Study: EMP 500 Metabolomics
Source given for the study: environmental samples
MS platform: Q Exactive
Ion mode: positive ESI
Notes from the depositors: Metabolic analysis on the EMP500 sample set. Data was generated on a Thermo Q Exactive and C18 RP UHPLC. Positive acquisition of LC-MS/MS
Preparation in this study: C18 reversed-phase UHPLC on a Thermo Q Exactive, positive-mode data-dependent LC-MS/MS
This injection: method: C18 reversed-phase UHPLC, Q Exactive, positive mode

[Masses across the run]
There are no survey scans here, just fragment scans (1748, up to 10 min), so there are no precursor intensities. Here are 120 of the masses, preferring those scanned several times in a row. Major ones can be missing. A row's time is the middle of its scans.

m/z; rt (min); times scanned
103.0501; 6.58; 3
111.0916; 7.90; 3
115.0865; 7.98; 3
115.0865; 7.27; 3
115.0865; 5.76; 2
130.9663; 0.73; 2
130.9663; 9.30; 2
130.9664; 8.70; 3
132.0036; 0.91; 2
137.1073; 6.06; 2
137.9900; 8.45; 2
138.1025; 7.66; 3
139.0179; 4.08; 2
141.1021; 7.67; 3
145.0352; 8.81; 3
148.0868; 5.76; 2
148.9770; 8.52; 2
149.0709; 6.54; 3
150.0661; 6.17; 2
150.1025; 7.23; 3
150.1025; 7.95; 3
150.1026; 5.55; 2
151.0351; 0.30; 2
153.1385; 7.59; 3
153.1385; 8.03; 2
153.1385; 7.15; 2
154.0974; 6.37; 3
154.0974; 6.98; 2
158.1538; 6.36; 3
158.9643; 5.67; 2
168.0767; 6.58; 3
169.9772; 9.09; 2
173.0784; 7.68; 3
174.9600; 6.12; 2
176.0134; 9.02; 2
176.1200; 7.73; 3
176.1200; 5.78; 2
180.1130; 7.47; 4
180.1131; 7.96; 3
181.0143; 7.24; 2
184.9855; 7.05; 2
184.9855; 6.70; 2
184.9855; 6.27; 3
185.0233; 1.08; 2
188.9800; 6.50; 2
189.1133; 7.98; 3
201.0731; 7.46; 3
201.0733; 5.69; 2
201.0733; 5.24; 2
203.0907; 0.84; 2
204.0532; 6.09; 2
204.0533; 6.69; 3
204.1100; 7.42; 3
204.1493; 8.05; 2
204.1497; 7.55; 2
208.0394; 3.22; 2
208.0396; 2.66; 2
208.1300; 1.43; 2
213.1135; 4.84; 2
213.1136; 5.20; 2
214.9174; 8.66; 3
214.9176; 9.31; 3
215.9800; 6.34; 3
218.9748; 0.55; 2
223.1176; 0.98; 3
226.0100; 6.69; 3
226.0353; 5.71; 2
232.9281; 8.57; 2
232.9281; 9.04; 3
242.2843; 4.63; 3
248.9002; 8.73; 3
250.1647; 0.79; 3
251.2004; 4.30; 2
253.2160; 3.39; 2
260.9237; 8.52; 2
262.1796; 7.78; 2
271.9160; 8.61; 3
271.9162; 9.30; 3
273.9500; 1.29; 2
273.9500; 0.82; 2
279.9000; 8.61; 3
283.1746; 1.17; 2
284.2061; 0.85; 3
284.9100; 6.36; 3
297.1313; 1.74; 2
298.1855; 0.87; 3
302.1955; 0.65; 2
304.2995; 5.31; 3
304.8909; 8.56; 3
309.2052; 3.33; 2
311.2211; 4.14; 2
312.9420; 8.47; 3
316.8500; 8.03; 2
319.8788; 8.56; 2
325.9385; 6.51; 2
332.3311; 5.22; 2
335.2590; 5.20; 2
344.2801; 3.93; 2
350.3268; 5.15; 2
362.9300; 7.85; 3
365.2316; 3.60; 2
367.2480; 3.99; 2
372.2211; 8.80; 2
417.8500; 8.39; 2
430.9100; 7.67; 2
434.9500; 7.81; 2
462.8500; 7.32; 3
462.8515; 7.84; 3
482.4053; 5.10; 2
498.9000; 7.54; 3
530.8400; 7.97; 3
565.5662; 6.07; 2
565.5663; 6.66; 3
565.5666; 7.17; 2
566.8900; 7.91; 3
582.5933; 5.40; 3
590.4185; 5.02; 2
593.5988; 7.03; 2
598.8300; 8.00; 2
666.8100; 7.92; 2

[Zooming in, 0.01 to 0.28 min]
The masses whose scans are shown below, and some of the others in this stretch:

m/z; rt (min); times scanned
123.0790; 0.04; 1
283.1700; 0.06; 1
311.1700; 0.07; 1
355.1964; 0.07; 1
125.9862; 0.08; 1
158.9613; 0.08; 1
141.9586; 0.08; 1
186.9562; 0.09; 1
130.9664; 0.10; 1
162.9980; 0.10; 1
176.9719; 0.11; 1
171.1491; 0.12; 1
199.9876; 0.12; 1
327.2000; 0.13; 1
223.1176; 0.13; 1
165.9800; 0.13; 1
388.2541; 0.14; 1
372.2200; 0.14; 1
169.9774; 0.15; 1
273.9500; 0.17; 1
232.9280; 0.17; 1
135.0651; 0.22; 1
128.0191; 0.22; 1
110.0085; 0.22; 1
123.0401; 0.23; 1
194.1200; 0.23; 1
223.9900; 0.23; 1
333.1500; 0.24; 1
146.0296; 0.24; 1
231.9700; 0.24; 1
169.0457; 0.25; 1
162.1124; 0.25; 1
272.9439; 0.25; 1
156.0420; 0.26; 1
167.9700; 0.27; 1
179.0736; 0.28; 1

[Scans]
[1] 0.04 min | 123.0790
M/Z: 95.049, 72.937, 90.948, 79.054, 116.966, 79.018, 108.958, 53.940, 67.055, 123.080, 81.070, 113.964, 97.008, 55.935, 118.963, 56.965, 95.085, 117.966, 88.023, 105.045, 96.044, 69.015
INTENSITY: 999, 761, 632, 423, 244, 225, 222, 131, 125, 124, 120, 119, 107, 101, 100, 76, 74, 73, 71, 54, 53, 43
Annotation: Assigned product ions: 95.049 C6H7O+, 79.054 C6H7+, 79.018 C5H3O+. Ion formula probably C8H11O+.

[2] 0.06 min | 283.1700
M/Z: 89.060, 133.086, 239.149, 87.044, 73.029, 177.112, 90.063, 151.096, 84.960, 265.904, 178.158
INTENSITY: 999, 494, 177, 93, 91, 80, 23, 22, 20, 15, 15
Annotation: Low-mass fragments fit 89.060 C4H9O2+, 87.044 C4H7O2+, 73.029 C3H5O2+. Possible markers: 89.060 (polyethylene glycol unit).

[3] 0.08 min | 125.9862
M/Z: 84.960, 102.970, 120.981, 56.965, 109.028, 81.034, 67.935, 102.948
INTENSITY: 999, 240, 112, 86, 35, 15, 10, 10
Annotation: Reads as calcium adduct ion (CaC3H4NO2+).

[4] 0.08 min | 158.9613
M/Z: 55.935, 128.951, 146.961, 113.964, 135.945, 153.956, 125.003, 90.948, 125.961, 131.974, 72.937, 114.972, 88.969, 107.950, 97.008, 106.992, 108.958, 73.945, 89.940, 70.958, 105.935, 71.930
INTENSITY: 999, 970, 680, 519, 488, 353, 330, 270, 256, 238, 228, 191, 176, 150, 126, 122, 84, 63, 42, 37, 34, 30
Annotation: Likely salt cluster ion.

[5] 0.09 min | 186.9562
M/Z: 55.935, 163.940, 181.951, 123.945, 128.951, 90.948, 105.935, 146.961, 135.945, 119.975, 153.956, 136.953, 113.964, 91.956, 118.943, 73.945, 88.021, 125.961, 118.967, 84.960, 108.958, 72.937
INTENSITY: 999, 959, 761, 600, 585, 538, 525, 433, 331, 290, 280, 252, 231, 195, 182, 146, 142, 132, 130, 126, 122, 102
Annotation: Likely inorganic or metal-containing ion.

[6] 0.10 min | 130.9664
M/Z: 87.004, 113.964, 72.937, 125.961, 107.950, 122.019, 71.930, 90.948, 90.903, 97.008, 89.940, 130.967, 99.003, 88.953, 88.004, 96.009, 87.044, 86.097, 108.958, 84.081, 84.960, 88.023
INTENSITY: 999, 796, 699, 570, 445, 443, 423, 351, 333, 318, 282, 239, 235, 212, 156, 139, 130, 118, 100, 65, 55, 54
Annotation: Reads as iron adduct ion (FeC2H5NO2+).

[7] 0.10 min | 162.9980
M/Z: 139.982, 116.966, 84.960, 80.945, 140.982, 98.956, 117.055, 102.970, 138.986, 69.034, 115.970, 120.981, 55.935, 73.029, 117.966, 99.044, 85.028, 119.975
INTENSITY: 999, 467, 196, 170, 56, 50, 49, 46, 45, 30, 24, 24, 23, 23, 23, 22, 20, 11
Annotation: Likely inorganic or metal-containing ion. This scan alone may not settle the call.

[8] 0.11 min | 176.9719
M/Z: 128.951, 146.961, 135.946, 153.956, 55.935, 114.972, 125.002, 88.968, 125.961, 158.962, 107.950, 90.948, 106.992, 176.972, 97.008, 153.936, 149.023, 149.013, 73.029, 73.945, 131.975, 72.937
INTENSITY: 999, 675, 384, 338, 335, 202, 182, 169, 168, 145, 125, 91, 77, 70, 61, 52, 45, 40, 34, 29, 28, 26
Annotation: Likely inorganic or metal-containing ion.

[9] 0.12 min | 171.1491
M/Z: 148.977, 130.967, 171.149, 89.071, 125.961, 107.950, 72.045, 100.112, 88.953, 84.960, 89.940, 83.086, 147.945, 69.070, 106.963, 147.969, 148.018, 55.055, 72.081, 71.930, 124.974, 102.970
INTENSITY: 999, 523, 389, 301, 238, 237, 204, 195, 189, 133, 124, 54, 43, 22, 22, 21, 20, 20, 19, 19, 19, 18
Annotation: Assigned ions: 89.071 C3H9N2O+, 72.045 C3H6NO+. Ion formula probably C9H19N2O+. Some main peaks are unassigned, so the spectrum may be mixed.

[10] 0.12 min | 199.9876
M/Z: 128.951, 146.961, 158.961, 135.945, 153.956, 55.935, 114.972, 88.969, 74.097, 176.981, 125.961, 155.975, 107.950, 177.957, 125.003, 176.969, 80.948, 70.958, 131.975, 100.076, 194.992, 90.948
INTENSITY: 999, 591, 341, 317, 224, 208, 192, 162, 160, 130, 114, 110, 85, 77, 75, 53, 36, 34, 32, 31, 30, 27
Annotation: Likely inorganic or metal-containing ion.

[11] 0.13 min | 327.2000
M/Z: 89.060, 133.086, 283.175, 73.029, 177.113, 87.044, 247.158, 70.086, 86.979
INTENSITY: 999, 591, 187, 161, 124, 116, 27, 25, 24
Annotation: Assigned product ions: 283.175 C12H27O7+, 133.086 C6H13O3+, 89.060 C4H9O2+. [M+H]+ of C14H30O8, probably heptaethylene glycol, OCCOCCOCCOCCOCCOCCOCCO. Likely class: Organooxygen compounds.
Possible structures for C14H30O8 [M+H]+ (probability):
  heptaethylene glycol, OCCOCCOCCOCCOCCOCCOCCO: 0.74
  other: 0.26

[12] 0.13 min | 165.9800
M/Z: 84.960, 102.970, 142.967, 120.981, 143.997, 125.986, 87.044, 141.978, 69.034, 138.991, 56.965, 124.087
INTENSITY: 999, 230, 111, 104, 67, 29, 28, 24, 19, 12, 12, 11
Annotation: Likely inorganic or metal-containing ion.

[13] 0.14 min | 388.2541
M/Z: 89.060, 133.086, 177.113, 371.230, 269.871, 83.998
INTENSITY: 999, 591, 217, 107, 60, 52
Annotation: Fragments: 177.113 C8H17O4+, 133.086 C6H13O3+, 89.060 C4H9O2+. [M+NH4]+ of C16H34O9, probably Octaethylene glycol, OCCOCCOCCOCCOCCOCCOCCOCCO. Likely class: Organooxygen compounds.
Possible structures for C16H34O9 [M+NH4]+ (probability):
  Octaethylene glycol, OCCOCCOCCOCCOCCOCCOCCOCCO: 0.89
  other: 0.11

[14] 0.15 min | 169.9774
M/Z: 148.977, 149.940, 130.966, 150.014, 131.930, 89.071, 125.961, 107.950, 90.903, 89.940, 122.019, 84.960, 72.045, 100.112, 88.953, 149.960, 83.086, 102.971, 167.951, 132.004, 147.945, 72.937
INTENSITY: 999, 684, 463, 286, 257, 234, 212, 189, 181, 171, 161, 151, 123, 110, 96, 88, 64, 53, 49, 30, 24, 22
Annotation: Likely inorganic or metal-containing ion.

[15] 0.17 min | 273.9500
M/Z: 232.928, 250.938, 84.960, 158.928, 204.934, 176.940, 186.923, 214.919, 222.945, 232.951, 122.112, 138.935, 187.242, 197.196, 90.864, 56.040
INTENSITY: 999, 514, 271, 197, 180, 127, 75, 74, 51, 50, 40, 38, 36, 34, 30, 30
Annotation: Likely inorganic or metal-containing ion.

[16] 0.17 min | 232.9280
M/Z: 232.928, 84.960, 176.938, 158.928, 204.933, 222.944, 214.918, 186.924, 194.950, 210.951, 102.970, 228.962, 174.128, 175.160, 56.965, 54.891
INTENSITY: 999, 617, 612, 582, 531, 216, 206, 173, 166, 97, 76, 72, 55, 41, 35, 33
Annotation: Likely inorganic or metal-containing ion.

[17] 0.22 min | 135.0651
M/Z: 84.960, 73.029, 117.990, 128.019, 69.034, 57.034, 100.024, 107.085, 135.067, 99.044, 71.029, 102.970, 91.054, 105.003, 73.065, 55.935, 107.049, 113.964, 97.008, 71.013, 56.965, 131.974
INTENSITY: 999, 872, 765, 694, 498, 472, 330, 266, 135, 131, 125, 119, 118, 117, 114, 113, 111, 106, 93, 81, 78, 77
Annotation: Likely formula C5H10O4 ([M+H]+, ion C5H11O4+). Some main peaks are unassigned, so the spectrum may be mixed.

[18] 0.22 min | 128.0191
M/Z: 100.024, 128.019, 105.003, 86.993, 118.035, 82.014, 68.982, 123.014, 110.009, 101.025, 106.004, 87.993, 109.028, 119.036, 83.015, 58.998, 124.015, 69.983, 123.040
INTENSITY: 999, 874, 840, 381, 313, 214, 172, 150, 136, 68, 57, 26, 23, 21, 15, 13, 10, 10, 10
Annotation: Reads as magnesium adduct ion (MgC3H6NO3+).

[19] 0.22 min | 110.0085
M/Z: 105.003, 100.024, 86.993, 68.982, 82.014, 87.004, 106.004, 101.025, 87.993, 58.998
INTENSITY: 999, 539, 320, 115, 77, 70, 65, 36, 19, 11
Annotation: Reads as magnesium adduct ion (MgC3H4NO2+).

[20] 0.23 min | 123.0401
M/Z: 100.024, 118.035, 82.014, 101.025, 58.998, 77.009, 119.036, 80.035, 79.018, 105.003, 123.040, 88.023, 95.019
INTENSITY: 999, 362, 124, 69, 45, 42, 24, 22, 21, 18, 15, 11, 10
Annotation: Reads as magnesium adduct ion (MgC4H7N2O+).

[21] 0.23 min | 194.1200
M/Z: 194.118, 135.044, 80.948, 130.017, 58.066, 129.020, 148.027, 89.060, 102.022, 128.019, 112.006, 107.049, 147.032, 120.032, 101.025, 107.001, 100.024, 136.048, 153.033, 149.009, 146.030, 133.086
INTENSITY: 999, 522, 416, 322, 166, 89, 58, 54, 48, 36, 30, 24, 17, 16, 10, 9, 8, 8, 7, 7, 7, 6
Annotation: Low-mass fragments fit 89.060 C4H9O2+, 58.066 C3H8N+.

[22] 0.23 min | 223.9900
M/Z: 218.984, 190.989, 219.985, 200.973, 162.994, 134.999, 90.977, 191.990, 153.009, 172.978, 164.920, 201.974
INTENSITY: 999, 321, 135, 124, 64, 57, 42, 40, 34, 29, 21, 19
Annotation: Likely metal adduct ion.

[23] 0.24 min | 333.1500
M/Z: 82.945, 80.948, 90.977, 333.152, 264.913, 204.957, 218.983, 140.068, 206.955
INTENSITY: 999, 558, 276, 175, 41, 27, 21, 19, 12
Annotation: Ion formula probably C13H26NaO8+. This ion alone may not settle the call. Some main peaks are unassigned, so the spectrum may be mixed.

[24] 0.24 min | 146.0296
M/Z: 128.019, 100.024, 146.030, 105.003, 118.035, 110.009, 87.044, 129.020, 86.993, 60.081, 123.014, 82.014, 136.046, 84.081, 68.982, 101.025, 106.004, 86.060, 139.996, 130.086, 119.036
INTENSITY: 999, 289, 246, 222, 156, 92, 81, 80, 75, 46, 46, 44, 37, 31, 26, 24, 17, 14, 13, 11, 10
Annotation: Reads as magnesium adduct ion (MgC3H8NO4+).

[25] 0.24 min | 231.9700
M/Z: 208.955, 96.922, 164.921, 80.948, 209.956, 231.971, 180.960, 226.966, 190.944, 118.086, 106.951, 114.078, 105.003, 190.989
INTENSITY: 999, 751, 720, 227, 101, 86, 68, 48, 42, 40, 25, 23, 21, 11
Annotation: Likely inorganic or metal-containing ion.

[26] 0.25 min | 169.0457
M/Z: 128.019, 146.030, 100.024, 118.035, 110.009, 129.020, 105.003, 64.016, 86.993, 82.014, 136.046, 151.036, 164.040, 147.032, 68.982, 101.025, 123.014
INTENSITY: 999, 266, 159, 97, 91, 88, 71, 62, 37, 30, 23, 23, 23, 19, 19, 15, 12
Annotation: Reads as magnesium adduct ion (MgC5H9N2O3+).

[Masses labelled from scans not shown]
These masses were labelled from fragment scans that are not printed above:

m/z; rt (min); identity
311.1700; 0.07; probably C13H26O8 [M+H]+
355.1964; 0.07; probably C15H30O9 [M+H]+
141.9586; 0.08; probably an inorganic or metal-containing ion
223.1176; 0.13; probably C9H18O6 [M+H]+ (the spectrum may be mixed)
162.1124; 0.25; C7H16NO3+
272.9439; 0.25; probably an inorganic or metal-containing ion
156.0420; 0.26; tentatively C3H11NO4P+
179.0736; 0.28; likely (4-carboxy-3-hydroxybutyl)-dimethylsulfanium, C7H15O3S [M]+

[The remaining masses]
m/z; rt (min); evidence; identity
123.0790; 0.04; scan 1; tentatively C8H11O+
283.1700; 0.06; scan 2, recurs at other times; unknown (perhaps background, or a peak's tail)
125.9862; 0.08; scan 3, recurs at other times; probably a calcium adduct ion (perhaps background, or a peak's tail)
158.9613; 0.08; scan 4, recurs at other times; probably a salt cluster ion (perhaps background, or a peak's tail)
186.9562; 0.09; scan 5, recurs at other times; probably an inorganic or metal-containing ion (perhaps background, or a peak's tail)
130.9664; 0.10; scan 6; probably an iron adduct ion
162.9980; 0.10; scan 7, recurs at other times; probably an inorganic or metal-containing ion (perhaps background, or a peak's tail)
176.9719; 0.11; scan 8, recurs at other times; probably an inorganic or metal-containing ion (perhaps background, or a peak's tail)
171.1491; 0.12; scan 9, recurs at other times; tentatively C9H19N2O+ (the spectrum may be mixed) (perhaps background, or a peak's tail)
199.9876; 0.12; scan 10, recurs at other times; probably an inorganic or metal-containing ion (perhaps background, or a peak's tail)
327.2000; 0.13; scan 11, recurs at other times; likely heptaethylene glycol, C14H30O8 [M+H]+, usually a lab contaminant (perhaps background, or a peak's tail)
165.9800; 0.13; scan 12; probably an inorganic or metal-containing ion
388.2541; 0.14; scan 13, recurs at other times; likely Octaethylene glycol, C16H34O9 [M+NH4]+, usually a lab contaminant (perhaps background, or a peak's tail)
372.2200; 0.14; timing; probably [M+NH4]+ of the molecule that gives 355.1964 (C15H30O9)
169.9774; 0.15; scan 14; probably an inorganic or metal-containing ion
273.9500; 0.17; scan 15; probably an inorganic or metal-containing ion
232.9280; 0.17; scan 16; probably an inorganic or metal-containing ion
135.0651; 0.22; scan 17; probably C5H10O4 [M+H]+ (the spectrum may be mixed)
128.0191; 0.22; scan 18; probably a magnesium adduct ion
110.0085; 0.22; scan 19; probably a magnesium adduct ion
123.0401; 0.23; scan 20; probably a magnesium adduct ion
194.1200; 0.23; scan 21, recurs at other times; unknown (perhaps background, or a peak's tail)
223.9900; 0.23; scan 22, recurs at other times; probably a metal adduct ion (perhaps background, or a peak's tail)
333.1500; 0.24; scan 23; tentatively C13H26NaO8+ (the spectrum may be mixed)
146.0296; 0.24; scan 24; probably a magnesium adduct ion
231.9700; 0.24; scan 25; probably an inorganic or metal-containing ion
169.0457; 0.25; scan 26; probably a magnesium adduct ion
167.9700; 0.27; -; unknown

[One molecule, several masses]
- At 0.07 min, 2 masses probably come from one molecule, C15H30O9: 355.1964 [M+H]+ and 372.2200 [M+NH4]+.